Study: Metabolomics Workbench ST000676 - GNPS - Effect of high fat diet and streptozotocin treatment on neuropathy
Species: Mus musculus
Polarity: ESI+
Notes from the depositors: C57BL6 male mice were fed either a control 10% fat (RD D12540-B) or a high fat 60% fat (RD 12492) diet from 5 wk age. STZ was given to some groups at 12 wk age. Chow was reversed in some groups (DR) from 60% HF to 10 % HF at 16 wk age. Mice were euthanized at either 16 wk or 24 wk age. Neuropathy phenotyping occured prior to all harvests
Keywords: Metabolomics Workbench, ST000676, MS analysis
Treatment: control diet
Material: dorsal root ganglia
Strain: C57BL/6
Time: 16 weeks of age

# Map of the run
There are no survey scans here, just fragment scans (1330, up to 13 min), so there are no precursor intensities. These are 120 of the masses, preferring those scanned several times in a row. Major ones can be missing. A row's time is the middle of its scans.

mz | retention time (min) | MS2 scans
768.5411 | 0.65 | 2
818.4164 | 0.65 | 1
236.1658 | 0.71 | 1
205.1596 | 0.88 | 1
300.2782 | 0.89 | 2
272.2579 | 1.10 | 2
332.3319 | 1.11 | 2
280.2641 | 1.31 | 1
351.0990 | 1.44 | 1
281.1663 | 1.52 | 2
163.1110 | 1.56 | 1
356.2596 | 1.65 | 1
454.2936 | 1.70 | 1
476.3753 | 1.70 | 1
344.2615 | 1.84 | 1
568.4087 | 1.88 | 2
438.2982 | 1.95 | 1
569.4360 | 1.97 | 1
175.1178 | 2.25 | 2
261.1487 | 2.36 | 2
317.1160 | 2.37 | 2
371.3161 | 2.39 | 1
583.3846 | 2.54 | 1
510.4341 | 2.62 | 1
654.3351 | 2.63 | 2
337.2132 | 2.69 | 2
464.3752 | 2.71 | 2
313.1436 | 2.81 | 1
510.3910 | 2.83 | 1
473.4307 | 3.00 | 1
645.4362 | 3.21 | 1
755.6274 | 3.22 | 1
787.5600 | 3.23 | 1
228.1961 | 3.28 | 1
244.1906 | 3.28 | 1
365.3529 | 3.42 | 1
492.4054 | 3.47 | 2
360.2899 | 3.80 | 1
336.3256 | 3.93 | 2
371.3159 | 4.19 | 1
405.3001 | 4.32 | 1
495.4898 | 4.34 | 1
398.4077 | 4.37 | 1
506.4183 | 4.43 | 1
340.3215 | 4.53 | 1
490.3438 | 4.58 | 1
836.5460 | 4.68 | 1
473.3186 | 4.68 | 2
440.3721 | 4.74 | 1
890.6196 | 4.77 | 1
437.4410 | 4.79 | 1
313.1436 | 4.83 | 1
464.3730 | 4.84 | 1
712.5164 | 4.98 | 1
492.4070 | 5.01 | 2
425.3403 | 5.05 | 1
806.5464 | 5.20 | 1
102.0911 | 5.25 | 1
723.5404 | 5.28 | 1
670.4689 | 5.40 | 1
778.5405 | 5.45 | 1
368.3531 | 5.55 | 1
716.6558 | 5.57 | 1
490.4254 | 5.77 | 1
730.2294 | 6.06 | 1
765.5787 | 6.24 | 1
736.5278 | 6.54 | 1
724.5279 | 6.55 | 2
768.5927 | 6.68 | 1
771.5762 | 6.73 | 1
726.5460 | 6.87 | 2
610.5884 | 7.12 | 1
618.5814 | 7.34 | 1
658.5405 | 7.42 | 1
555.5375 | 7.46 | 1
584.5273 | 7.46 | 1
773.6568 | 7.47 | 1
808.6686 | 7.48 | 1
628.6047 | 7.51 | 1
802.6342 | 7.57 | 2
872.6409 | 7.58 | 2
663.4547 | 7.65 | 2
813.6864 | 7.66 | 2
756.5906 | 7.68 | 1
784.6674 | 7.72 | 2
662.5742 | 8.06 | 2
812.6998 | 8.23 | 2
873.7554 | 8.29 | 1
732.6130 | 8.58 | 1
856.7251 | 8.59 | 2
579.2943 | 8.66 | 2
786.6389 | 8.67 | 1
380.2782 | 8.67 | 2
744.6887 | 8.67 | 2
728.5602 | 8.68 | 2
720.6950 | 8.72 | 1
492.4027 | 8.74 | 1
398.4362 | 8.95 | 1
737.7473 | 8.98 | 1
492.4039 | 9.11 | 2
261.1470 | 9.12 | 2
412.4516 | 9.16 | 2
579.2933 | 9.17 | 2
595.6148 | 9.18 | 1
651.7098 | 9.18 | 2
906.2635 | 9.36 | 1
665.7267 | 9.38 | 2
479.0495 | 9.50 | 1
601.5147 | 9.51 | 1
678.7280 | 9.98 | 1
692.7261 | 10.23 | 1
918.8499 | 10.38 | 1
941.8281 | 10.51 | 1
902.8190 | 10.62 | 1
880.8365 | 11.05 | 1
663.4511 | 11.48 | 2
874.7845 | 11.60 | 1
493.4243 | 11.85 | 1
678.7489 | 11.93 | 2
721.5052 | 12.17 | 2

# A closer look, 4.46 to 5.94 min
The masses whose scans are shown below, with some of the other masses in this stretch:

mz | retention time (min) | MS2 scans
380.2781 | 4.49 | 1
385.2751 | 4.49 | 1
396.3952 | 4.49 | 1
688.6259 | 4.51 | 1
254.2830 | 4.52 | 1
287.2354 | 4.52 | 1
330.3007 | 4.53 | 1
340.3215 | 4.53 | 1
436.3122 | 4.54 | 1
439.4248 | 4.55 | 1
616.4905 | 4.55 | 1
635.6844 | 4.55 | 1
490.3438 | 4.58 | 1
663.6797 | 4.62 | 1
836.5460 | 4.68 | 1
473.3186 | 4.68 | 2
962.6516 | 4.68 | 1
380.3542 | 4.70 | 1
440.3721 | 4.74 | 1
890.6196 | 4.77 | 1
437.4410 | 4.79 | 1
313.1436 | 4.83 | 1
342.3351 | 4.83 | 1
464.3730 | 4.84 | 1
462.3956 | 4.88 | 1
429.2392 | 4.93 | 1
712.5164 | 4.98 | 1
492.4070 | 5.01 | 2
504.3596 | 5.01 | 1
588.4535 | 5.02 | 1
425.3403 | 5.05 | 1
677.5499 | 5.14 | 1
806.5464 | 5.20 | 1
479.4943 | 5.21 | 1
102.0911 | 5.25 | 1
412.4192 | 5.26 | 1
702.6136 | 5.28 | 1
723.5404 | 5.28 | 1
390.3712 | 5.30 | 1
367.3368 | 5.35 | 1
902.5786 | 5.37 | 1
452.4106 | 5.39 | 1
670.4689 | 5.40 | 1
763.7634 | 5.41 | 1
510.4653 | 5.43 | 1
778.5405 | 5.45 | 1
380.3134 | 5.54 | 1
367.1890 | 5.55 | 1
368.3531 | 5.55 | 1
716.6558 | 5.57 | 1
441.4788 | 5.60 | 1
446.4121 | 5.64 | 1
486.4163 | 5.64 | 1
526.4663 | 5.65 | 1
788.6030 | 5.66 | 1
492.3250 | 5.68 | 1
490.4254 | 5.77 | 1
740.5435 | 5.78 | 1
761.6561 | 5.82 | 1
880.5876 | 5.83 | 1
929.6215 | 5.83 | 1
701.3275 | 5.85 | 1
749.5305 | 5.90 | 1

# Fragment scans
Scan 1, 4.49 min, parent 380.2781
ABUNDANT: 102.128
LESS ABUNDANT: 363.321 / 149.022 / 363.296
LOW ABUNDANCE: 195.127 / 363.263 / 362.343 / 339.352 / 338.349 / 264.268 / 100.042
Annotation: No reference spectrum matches. Candidate ion formulas, none certain: C22H38NO4+, score 0.27. Fragments with one fitting formula: 102.128 C6H16N+.

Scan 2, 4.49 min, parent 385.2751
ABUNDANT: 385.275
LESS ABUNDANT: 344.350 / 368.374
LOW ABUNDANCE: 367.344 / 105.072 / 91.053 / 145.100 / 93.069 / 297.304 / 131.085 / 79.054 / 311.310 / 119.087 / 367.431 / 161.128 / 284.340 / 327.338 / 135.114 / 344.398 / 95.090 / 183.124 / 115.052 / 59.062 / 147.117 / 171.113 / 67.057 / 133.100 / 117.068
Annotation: Ion formula probably C25H37O3+. A better scan would help confirm this.

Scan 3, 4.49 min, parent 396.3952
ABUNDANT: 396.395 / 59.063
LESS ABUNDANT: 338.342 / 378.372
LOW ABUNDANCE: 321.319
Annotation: The ion is C24H50N3O+. Another ion of the same compound would help confirm this.

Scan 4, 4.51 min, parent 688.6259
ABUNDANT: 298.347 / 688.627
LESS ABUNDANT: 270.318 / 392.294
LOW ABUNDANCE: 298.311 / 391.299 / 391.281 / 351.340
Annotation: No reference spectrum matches. Candidate ion formulas, none certain: C44H82NO4+, score 0.59.

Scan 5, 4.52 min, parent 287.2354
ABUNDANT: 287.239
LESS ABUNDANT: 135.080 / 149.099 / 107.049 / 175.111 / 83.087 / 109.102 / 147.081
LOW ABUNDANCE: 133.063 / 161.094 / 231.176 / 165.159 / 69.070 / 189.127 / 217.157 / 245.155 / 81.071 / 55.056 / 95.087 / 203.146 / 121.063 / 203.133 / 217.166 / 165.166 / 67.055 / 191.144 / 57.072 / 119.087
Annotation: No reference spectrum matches. No confident formula. Fragments with one fitting formula: 109.102 C8H13+, 69.070 C5H9+.

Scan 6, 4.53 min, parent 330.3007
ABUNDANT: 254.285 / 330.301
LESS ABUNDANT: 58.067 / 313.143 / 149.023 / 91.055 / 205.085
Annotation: Ion formula probably C19H40NO3+. (p = 0.54).
Assigned peaks: 330.301 C19H40NO3+ (precursor) | 254.285 C17H36N+ (loss of C2H4O3)

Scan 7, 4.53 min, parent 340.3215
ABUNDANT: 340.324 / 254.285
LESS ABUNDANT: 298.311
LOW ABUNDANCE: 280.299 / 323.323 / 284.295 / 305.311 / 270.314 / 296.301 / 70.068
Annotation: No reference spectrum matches. Candidate ion formulas, none certain: C21H42NO2+, score 0.87. Top candidate: [M+H]+ of C21H41NO2. Under C21H42NO2+: peaks explained: 298.311 C19H40NO+, 284.295 C18H38NO+, 280.299 C19H38N+, 254.285 C17H36N+. Neutral losses: C2H2O to 298.311.

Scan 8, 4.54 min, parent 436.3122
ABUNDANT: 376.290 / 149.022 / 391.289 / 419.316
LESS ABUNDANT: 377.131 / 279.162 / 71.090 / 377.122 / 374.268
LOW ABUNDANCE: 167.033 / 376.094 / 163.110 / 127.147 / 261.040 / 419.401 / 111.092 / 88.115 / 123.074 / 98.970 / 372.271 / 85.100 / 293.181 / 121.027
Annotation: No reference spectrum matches. No confident formula. Neutral losses: CH3NO to 391.289, C2H4O2 to 376.290.

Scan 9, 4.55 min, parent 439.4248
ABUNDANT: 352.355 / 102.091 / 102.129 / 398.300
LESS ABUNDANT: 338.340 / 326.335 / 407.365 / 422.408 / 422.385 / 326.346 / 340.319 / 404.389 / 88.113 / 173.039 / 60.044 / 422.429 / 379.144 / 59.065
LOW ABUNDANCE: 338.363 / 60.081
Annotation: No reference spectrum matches. No confident formula. Fragments with one fitting formula: 102.091 C5H12NO+, 60.044 C2H6NO+.

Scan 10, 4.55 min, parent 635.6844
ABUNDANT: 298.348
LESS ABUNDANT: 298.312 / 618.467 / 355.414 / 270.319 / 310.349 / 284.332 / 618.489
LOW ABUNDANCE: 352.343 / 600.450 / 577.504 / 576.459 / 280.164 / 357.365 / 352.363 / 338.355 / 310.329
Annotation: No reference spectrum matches. Candidate ion formulas, none certain: C42H87N2O+, score 0.18.

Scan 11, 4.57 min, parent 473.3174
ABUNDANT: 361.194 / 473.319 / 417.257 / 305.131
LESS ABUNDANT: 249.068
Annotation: Ion formula probably C29H46O3P+. (p = 0.72). Likely class: Benzene and substituted derivatives.
Assigned peaks: 473.319 C29H46O3P+ (precursor) | 417.257 C25H38O3P+ (loss of C4H8) | 361.194 C21H30O3P+ (loss of C8H16) | 305.131 C17H22O3P+ (loss of C12H24) | 249.068 C13H14O3P+

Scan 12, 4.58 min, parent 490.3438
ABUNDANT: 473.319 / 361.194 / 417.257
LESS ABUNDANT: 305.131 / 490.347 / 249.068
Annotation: Ion formula probably C29H49NO3P+. (p = 0.78). Likely class: Benzene and substituted derivatives.
Assigned peaks: 490.347 C29H49NO3P+ (precursor) | 473.319 C29H46O3P+ (loss of NH3) | 417.257 C25H38O3P+ (loss of C4H11N) | 361.194 C21H30O3P+ (loss of C8H19N) | 305.131 C17H22O3P+ (loss of C12H27N)

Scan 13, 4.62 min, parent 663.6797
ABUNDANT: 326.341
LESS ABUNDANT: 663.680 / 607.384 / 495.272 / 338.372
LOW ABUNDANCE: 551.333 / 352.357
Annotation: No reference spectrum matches. Candidate ion formulas, none certain: C43H87N2O2+, score 0.10.

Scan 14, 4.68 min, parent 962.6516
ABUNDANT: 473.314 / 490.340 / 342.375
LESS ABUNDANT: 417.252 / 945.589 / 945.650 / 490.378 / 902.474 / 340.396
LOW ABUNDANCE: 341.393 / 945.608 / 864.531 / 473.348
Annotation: Ion formula probably C58H94NO6P2+. Another ion of the same compound would help confirm this. (p = 0.60).
Assigned peaks: 945.650 C58H93NO5P2+• | 490.340 C22H54NO6P2+ | 473.314 C22H51O6P2+

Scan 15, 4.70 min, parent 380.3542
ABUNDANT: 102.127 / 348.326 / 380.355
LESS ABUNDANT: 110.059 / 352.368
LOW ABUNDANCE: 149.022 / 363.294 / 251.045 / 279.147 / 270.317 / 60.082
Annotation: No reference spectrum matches. Candidate ion formulas, none certain: C24H46NO2+, score 0.80. Top candidate: [M+H]+ of C24H45NO2. Under C24H46NO2+: fragments: 348.326 C23H42NO+, 110.059 C6H8NO+, 102.127 C6H16N+. Neutral losses: CH4O to 348.326.

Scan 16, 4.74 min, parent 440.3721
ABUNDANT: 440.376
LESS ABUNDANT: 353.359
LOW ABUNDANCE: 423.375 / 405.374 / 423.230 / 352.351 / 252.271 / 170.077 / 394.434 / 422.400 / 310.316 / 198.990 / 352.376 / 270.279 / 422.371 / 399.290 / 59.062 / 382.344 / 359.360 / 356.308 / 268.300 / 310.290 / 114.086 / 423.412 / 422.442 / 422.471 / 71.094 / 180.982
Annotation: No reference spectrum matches. No confident formula.

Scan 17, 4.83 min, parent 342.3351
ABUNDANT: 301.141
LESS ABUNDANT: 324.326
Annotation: Ion formula probably C21H44NO2+. Much of the strong signal is not assigned to this ion.

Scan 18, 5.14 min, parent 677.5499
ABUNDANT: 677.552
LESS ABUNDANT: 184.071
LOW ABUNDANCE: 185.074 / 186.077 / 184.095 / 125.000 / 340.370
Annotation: The ion is C37H76N2O6P+. What was isolated is the M+2 isotope of that ion.

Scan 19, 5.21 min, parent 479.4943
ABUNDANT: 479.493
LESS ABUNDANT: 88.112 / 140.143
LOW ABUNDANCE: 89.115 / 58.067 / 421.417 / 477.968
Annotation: Ion formula probably C31H63N2O+. (p = 0.62).
Assigned peaks: 479.493 C31H63N2O+ (precursor) | 421.417 C27H53N2O+ (loss of C4H10) | 140.143 C9H18N+ | 88.112 C5H14N+

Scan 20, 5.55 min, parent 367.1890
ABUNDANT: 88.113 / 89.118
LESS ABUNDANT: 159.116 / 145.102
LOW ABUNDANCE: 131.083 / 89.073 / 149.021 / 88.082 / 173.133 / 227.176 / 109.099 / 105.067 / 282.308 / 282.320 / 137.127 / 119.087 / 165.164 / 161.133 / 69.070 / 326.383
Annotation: Ion formula probably C21H28NaO4+.

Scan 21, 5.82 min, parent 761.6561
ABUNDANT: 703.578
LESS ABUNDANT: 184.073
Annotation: Probably SM 38:0;O2, C43H89N2O6P, as [M+H]+. (p = 0.74).
Assigned peaks: 703.578 C39H80N2O6P+ (loss of C4H10) | 184.073 C5H15NO4P+

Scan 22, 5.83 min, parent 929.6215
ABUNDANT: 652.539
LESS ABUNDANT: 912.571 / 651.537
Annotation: Ion formula probably C49H90N2O12P+. Another ion of the same compound would help confirm this. (p = 0.53)

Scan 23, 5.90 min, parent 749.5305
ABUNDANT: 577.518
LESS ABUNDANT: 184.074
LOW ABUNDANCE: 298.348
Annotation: C40H78O10P+; most likely C40H77O10P as [M+H]+. No structure assigned. (p = 0.84). Likely class: Glycerophospholipids. A better scan would help confirm this.
Assigned peaks: 577.518 C37H69O4+ (loss of C3H9O6P)

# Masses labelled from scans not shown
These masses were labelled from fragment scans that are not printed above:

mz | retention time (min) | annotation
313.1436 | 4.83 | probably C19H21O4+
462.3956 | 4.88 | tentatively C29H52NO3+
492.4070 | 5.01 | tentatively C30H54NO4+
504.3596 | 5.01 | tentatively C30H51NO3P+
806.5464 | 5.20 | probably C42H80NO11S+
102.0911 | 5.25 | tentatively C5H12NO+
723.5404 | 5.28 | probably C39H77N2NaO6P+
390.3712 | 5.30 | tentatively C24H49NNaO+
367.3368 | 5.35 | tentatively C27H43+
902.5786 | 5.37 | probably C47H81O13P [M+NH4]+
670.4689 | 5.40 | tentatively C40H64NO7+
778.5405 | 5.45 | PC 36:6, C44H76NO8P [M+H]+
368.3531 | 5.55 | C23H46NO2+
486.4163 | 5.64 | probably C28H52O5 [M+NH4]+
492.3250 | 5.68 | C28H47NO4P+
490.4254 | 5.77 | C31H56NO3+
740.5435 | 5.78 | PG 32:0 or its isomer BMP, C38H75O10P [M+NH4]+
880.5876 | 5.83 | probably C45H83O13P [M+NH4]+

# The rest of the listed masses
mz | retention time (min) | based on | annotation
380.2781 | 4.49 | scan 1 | unassigned
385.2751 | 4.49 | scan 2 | tentatively C25H37O3+
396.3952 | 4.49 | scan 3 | probably C24H50N3O+
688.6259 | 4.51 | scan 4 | unassigned
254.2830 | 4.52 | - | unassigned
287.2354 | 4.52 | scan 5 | unassigned
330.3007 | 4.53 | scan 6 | tentatively C19H40NO3+
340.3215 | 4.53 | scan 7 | unassigned
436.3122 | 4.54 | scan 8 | unassigned
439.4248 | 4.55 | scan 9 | unassigned
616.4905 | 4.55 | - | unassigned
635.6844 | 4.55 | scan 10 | unassigned
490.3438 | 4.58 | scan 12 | tentatively C29H49NO3P+
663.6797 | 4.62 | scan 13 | unassigned
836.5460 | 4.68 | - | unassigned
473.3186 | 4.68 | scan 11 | tentatively C29H46O3P+
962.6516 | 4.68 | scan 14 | tentatively C58H94NO6P2+
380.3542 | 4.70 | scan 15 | unassigned
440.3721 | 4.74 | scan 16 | unassigned
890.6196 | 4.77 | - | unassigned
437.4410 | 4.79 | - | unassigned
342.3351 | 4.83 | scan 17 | tentatively C21H44NO2+ (the spectrum may be mixed)
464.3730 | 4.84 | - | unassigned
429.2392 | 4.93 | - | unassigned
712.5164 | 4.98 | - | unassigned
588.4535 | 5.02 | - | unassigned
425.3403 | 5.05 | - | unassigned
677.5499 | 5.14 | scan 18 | perhaps an isotope peak of C37H76N2O6P+
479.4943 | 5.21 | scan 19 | tentatively C31H63N2O+
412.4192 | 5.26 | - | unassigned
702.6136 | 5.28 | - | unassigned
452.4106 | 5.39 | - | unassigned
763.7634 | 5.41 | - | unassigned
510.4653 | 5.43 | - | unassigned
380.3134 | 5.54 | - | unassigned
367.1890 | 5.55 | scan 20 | tentatively C21H28NaO4+
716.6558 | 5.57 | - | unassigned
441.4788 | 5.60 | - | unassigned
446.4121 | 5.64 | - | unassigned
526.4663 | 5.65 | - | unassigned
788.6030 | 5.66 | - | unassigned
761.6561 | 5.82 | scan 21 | likely SM 38:0;O2, C43H89N2O6P [M+H]+
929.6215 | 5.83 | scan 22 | tentatively C49H90N2O12P+
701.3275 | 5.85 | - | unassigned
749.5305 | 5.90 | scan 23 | probably C40H77O10P [M+H]+